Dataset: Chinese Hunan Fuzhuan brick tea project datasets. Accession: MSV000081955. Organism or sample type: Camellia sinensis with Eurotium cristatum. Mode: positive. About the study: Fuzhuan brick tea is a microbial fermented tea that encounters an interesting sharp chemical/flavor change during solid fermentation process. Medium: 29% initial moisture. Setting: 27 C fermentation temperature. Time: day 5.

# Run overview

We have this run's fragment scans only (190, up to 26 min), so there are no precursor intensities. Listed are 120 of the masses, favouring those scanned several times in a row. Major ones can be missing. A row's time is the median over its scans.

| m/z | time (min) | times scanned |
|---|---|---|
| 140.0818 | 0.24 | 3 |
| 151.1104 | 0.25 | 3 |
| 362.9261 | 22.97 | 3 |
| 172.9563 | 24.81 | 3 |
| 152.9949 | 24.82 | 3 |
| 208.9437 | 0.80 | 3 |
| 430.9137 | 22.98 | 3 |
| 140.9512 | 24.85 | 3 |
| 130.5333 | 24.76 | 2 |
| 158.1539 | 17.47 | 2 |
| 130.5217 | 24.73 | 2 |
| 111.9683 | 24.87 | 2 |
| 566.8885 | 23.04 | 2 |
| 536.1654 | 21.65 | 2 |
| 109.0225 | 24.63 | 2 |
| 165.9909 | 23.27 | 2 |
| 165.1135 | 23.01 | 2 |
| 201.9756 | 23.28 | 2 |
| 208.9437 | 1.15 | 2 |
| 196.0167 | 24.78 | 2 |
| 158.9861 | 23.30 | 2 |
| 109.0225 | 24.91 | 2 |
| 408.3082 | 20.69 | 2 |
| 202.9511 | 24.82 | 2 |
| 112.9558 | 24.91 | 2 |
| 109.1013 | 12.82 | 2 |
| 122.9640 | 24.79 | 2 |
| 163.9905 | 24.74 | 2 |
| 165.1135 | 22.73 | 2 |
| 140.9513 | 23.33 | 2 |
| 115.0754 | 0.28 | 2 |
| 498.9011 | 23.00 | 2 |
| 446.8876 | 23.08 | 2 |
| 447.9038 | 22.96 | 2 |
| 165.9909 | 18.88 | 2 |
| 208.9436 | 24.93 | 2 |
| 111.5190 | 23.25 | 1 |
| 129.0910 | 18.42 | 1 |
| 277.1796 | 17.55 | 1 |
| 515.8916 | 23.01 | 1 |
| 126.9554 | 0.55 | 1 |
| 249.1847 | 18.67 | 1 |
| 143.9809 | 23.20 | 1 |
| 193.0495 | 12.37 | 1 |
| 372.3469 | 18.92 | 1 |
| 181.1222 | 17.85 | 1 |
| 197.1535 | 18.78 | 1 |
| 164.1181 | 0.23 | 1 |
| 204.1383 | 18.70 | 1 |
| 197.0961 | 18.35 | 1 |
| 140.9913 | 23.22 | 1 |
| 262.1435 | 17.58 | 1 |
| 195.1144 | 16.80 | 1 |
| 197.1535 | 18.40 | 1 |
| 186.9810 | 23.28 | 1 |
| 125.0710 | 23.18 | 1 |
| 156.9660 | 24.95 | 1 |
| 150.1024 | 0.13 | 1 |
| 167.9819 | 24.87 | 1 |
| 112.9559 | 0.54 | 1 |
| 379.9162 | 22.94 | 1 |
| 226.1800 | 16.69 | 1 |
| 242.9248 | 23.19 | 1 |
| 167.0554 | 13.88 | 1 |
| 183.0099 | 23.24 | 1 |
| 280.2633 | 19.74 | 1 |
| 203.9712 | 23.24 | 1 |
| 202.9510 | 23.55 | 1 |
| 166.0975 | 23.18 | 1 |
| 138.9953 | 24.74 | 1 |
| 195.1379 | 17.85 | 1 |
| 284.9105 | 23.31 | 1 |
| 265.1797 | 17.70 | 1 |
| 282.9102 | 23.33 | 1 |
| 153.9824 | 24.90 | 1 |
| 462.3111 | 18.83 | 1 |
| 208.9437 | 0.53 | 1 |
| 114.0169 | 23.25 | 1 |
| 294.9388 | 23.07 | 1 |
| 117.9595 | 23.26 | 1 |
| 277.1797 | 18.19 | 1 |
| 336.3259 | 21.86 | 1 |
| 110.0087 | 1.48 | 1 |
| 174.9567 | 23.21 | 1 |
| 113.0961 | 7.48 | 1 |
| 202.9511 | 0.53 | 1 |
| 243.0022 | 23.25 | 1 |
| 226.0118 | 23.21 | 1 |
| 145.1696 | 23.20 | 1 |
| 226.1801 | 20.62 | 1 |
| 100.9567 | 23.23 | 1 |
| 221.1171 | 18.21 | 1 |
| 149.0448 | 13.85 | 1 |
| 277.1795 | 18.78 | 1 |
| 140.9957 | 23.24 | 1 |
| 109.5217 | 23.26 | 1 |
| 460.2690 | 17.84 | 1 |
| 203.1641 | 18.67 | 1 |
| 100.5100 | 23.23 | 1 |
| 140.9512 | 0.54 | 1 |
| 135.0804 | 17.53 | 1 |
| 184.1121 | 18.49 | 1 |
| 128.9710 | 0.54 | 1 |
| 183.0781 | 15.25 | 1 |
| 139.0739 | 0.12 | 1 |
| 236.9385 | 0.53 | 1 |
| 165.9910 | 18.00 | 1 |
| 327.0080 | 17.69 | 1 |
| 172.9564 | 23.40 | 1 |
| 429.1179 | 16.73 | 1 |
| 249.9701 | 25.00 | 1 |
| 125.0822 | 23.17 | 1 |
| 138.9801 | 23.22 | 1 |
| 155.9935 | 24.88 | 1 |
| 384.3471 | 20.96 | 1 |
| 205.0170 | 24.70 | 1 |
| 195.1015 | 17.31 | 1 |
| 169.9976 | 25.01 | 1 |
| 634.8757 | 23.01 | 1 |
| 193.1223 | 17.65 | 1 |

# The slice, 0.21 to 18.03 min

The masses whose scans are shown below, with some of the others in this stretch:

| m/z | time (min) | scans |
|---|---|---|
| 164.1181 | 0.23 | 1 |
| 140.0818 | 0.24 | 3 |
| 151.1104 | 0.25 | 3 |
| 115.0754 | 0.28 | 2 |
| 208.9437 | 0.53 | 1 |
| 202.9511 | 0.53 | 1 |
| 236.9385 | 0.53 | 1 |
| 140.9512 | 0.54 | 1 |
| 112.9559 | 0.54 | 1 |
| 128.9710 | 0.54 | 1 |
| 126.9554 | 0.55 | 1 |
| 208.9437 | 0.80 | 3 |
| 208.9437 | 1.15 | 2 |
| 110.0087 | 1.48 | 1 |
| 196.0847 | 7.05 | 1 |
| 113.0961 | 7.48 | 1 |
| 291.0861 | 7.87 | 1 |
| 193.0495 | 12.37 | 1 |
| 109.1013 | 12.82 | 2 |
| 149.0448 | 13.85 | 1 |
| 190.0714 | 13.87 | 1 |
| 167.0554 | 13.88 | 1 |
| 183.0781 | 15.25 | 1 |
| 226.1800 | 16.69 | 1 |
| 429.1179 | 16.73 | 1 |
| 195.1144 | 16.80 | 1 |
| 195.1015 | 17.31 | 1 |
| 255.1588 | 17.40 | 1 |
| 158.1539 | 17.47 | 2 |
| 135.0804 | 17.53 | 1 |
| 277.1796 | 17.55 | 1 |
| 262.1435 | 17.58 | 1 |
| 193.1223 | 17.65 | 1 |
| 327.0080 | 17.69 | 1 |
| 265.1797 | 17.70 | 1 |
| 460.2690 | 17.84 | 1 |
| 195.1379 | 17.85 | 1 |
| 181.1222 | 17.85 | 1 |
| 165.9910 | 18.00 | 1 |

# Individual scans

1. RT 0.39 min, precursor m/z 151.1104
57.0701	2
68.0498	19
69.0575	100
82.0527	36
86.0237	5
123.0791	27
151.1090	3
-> Precursor loses C2H4 to 123.0791. Formula: undetermined. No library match.

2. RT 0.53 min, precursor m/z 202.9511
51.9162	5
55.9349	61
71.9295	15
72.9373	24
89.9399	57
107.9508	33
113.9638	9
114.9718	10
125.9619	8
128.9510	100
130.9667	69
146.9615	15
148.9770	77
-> Likely inorganic or metal-containing ion. Estimated probability 0.80.

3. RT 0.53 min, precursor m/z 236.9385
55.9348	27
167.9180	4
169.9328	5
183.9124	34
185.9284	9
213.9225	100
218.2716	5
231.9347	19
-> Likely inorganic or metal-containing ion. Estimated probability 0.80.

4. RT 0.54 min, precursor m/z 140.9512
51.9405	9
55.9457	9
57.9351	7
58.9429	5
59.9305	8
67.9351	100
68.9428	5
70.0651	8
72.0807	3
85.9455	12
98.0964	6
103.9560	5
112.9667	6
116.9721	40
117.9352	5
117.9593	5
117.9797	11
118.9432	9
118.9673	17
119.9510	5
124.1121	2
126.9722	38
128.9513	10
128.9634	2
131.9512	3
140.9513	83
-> Likely inorganic or metal-containing ion. Estimated probability 0.80.

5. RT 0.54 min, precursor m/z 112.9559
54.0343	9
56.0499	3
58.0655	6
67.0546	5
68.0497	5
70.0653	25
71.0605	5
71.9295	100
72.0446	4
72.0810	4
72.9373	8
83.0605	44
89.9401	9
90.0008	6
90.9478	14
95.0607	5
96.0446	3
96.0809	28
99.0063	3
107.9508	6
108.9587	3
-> Likely inorganic or metal-containing ion. A better scan would help confirm this. Estimated probability 0.78.

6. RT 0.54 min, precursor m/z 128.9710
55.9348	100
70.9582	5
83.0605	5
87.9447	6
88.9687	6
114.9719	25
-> Likely inorganic or metal-containing ion. Estimated probability 0.80.

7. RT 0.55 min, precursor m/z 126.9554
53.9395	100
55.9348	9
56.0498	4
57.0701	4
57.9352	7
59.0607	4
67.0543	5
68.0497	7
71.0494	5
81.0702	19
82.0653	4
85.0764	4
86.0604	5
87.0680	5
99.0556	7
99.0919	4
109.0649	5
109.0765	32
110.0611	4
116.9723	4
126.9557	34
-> Formula: undetermined. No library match.

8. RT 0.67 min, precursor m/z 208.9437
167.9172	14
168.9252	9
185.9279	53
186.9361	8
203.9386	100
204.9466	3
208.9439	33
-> Likely inorganic or metal-containing ion. Estimated probability 0.80.

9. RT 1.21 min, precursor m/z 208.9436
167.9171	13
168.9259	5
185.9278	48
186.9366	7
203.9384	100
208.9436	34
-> Likely inorganic or metal-containing ion. Estimated probability 0.80.

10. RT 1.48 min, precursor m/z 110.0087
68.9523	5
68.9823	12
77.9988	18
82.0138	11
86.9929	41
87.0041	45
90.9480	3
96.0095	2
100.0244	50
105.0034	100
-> Reads as magnesium adduct ion (MgC3H4NO2+). Estimated probability 0.67.

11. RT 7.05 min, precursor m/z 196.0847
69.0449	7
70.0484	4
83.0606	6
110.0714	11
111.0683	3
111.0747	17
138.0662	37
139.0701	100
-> Formula: undetermined. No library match.

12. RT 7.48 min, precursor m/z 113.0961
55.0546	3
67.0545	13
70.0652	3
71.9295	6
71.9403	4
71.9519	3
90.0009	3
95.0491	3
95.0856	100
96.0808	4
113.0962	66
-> [M+H]+ of C7H12O; best candidate, uncertain: 2-methylcyclohexanone, CC1CCCCC1=O. Estimated probability 0.65. Likely class: Organooxygen compounds.
Possible structures for C7H12O [M+H]+ (probability): 65% 2-methylcyclohexanone, CC1CCCCC1=O; 35% other
Peaks: m/z 113.0962 C7H13O+ precursor; m/z 95.0856 C7H11+ loss of H2O; m/z 67.0545 C5H7+ loss of C2H6O

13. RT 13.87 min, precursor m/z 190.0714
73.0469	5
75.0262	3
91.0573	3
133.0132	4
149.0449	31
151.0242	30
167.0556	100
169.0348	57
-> Likely siloxane background ion. Estimated probability 0.95.

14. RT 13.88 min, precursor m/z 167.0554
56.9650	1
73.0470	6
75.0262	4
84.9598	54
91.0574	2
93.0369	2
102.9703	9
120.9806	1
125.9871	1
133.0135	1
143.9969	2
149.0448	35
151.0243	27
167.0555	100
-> Precursor loses H2O to 149.0448. Formula: undetermined. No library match.

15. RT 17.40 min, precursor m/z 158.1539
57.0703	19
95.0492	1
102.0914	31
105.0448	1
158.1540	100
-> Likely formula C9H19NO ([M+H]+, ion C9H20NO+). Estimated probability 0.83.
Peaks: m/z 158.1540 C9H20NO+ precursor; m/z 102.0914 C5H12NO+ loss of C4H8; m/z 57.0703 C4H9+

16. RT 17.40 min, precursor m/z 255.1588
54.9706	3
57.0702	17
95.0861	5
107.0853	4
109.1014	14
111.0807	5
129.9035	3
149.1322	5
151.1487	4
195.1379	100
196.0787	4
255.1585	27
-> Likely formula C14H22O4 ([M+H]+, ion C14H23O4+). Estimated probability 0.87.
Peaks: m/z 255.1585 C14H23O4+ precursor; m/z 195.1379 C12H19O2+ loss of C2H4O2; m/z 151.1487 C11H19+; m/z 149.1322 C11H17+; m/z 111.0807 C7H11O+; m/z 109.1014 C8H13+; m/z 107.0853 C8H11+; m/z 95.0861 C7H11+; m/z 57.0702 C4H9+

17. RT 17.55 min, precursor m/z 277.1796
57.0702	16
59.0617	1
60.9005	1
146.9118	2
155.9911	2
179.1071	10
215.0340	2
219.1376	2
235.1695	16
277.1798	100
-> [M+H]+ of C17H24O3; a weak lead is (2,6-ditert-butyl-4-formylphenyl) acetate, CC(=O)Oc1c(C(C)(C)C)cc(C=O)cc1C(C)(C)C or something close to it. Estimated probability 0.50.
Possible structures for C17H24O3 [M+H]+ (probability): 21% (2,6-ditert-butyl-4-formylphenyl) acetate, CC(=O)Oc1c(C(C)(C)C)cc(C=O)cc1C(C)(C)C; 5% (2,4-ditert-butyl-6-formylphenyl) acetate, CC(=O)Oc1c(C=O)cc(C(C)(C)C)cc1C(C)(C)C; 3% (3,6-ditert-butyl-2-formylphenyl) acetate, CC(=O)Oc1c(C(C)(C)C)ccc(C(C)(C)C)c1C=O; 3% CC(=O)OC=C1C=C(C(C)(C)C)C(=O)C(C(C)(C)C)=C1; 68% other
Peaks: m/z 277.1798 C17H25O3+ precursor; m/z 235.1695 C15H23O2+ loss of C2H2O; m/z 219.1376 C14H19O2+ loss of C3H6O; m/z 179.1071 C11H15O2+ loss of C6H10O; m/z 57.0702 C4H9+

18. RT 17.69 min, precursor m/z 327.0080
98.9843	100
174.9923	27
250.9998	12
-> Tentative composition C9H19Cl3O4P+. Estimated probability 0.80.
Possible structures for C9H18Cl3O4P [M+H]+ (probability): 19% Tris(2-chloropropyl) phosphate, CC(Cl)COP(=O)(OCC(C)Cl)OCC(C)Cl; 17% Tris(1-chloro-2-propyl)phosphate, CC(CCl)OP(=O)(OC(C)CCl)OC(C)CCl; 6% bis(1-chloropropan-2-yl) 2-chloropropyl phosphate, CC(Cl)COP(=O)(OC(C)CCl)OC(C)CCl; 4% 1-chloropropan-2-yl bis(2-chloropropyl) phosphate, CC(Cl)COP(=O)(OCC(C)Cl)OC(C)CCl; 4% Tris(3-chloropropyl) phosphate, O=P(OCCCCl)(OCCCCl)OCCCCl; 50% other

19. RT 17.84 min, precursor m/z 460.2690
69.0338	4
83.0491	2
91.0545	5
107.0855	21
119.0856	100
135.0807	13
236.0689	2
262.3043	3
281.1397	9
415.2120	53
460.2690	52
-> Precursor loses C2H7N to 415.2120. Candidate ion formulas, none certain: C26H38NO6+ 0.85. If C26H38NO6+: fragment formulas: 415.2120 C24H31O6+, 135.0807 C9H11O+, 119.0856 C9H11+, 107.0855 C8H11+, 91.0545 C7H7+. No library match.

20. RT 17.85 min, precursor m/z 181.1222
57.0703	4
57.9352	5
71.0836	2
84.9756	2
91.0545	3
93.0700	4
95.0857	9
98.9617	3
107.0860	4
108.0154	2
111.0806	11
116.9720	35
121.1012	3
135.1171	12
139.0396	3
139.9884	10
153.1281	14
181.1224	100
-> The ion is C11H17O2+. Estimated probability 0.97.
Peaks: m/z 181.1224 C11H17O2+ precursor; m/z 153.1281 C10H17O+ loss of CO; m/z 135.1171 C10H15+ loss of CH2O2; m/z 121.1012 C9H13+ loss of C2H4O2; m/z 111.0806 C7H11O+ loss of C4H6O; m/z 107.0860 C8H11+ loss of C3H6O2; m/z 95.0857 C7H11+ loss of C4H6O2; m/z 93.0700 C7H9+ loss of C4H8O2; m/z 91.0545 C7H7+ loss of C4H10O2; m/z 57.0703 C4H9+

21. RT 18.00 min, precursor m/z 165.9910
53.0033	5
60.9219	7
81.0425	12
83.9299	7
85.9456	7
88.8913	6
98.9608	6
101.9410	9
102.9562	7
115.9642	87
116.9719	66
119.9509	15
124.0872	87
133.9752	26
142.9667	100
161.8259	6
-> Likely inorganic or metal-containing ion. Estimated probability 0.80.

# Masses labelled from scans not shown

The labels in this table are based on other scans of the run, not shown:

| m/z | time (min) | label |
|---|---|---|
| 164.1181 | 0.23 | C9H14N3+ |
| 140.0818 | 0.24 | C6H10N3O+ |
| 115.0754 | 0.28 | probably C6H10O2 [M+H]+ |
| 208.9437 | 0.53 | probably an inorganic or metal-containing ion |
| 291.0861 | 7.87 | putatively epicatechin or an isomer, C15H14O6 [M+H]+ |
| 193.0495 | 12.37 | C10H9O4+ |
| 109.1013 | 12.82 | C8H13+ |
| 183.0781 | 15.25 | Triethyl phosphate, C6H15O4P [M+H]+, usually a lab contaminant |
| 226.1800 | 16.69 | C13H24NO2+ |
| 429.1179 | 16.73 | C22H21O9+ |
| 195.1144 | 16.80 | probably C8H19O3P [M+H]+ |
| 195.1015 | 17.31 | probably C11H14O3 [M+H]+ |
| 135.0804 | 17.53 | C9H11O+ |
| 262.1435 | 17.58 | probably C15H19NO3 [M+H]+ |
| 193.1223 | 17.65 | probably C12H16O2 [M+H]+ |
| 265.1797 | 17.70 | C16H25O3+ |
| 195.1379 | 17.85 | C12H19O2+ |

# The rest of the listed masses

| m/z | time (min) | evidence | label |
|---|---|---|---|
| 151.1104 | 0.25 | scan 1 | unlabelled |
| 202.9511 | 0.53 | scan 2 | probably an inorganic or metal-containing ion |
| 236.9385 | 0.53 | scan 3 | probably an inorganic or metal-containing ion |
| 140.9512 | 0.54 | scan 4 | probably an inorganic or metal-containing ion |
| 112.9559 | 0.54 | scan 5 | probably an inorganic or metal-containing ion |
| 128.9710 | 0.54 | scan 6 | probably an inorganic or metal-containing ion |
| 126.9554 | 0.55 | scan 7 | unlabelled |
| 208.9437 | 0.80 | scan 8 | probably an inorganic or metal-containing ion |
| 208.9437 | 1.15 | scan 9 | probably an inorganic or metal-containing ion |
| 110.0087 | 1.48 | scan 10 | probably a magnesium adduct ion |
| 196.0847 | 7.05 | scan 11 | unlabelled |
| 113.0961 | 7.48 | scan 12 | tentatively 2-methylcyclohexanone, C7H12O [M+H]+ |
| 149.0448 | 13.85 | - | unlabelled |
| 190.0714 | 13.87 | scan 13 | probably a siloxane background ion |
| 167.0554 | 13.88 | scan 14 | unlabelled |
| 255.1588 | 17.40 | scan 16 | probably C14H22O4 [M+H]+ |
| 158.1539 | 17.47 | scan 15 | probably C9H19NO [M+H]+ |
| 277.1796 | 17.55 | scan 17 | tentatively (2,6-ditert-butyl-4-formylphenyl) acetate or an isomer, C17H24O3 [M+H]+, usually a lab contaminant |
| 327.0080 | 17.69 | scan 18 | tentatively C9H19Cl3O4P+ |
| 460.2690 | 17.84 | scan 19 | unlabelled |
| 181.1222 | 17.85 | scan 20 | C11H17O2+ |
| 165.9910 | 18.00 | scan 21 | probably an inorganic or metal-containing ion |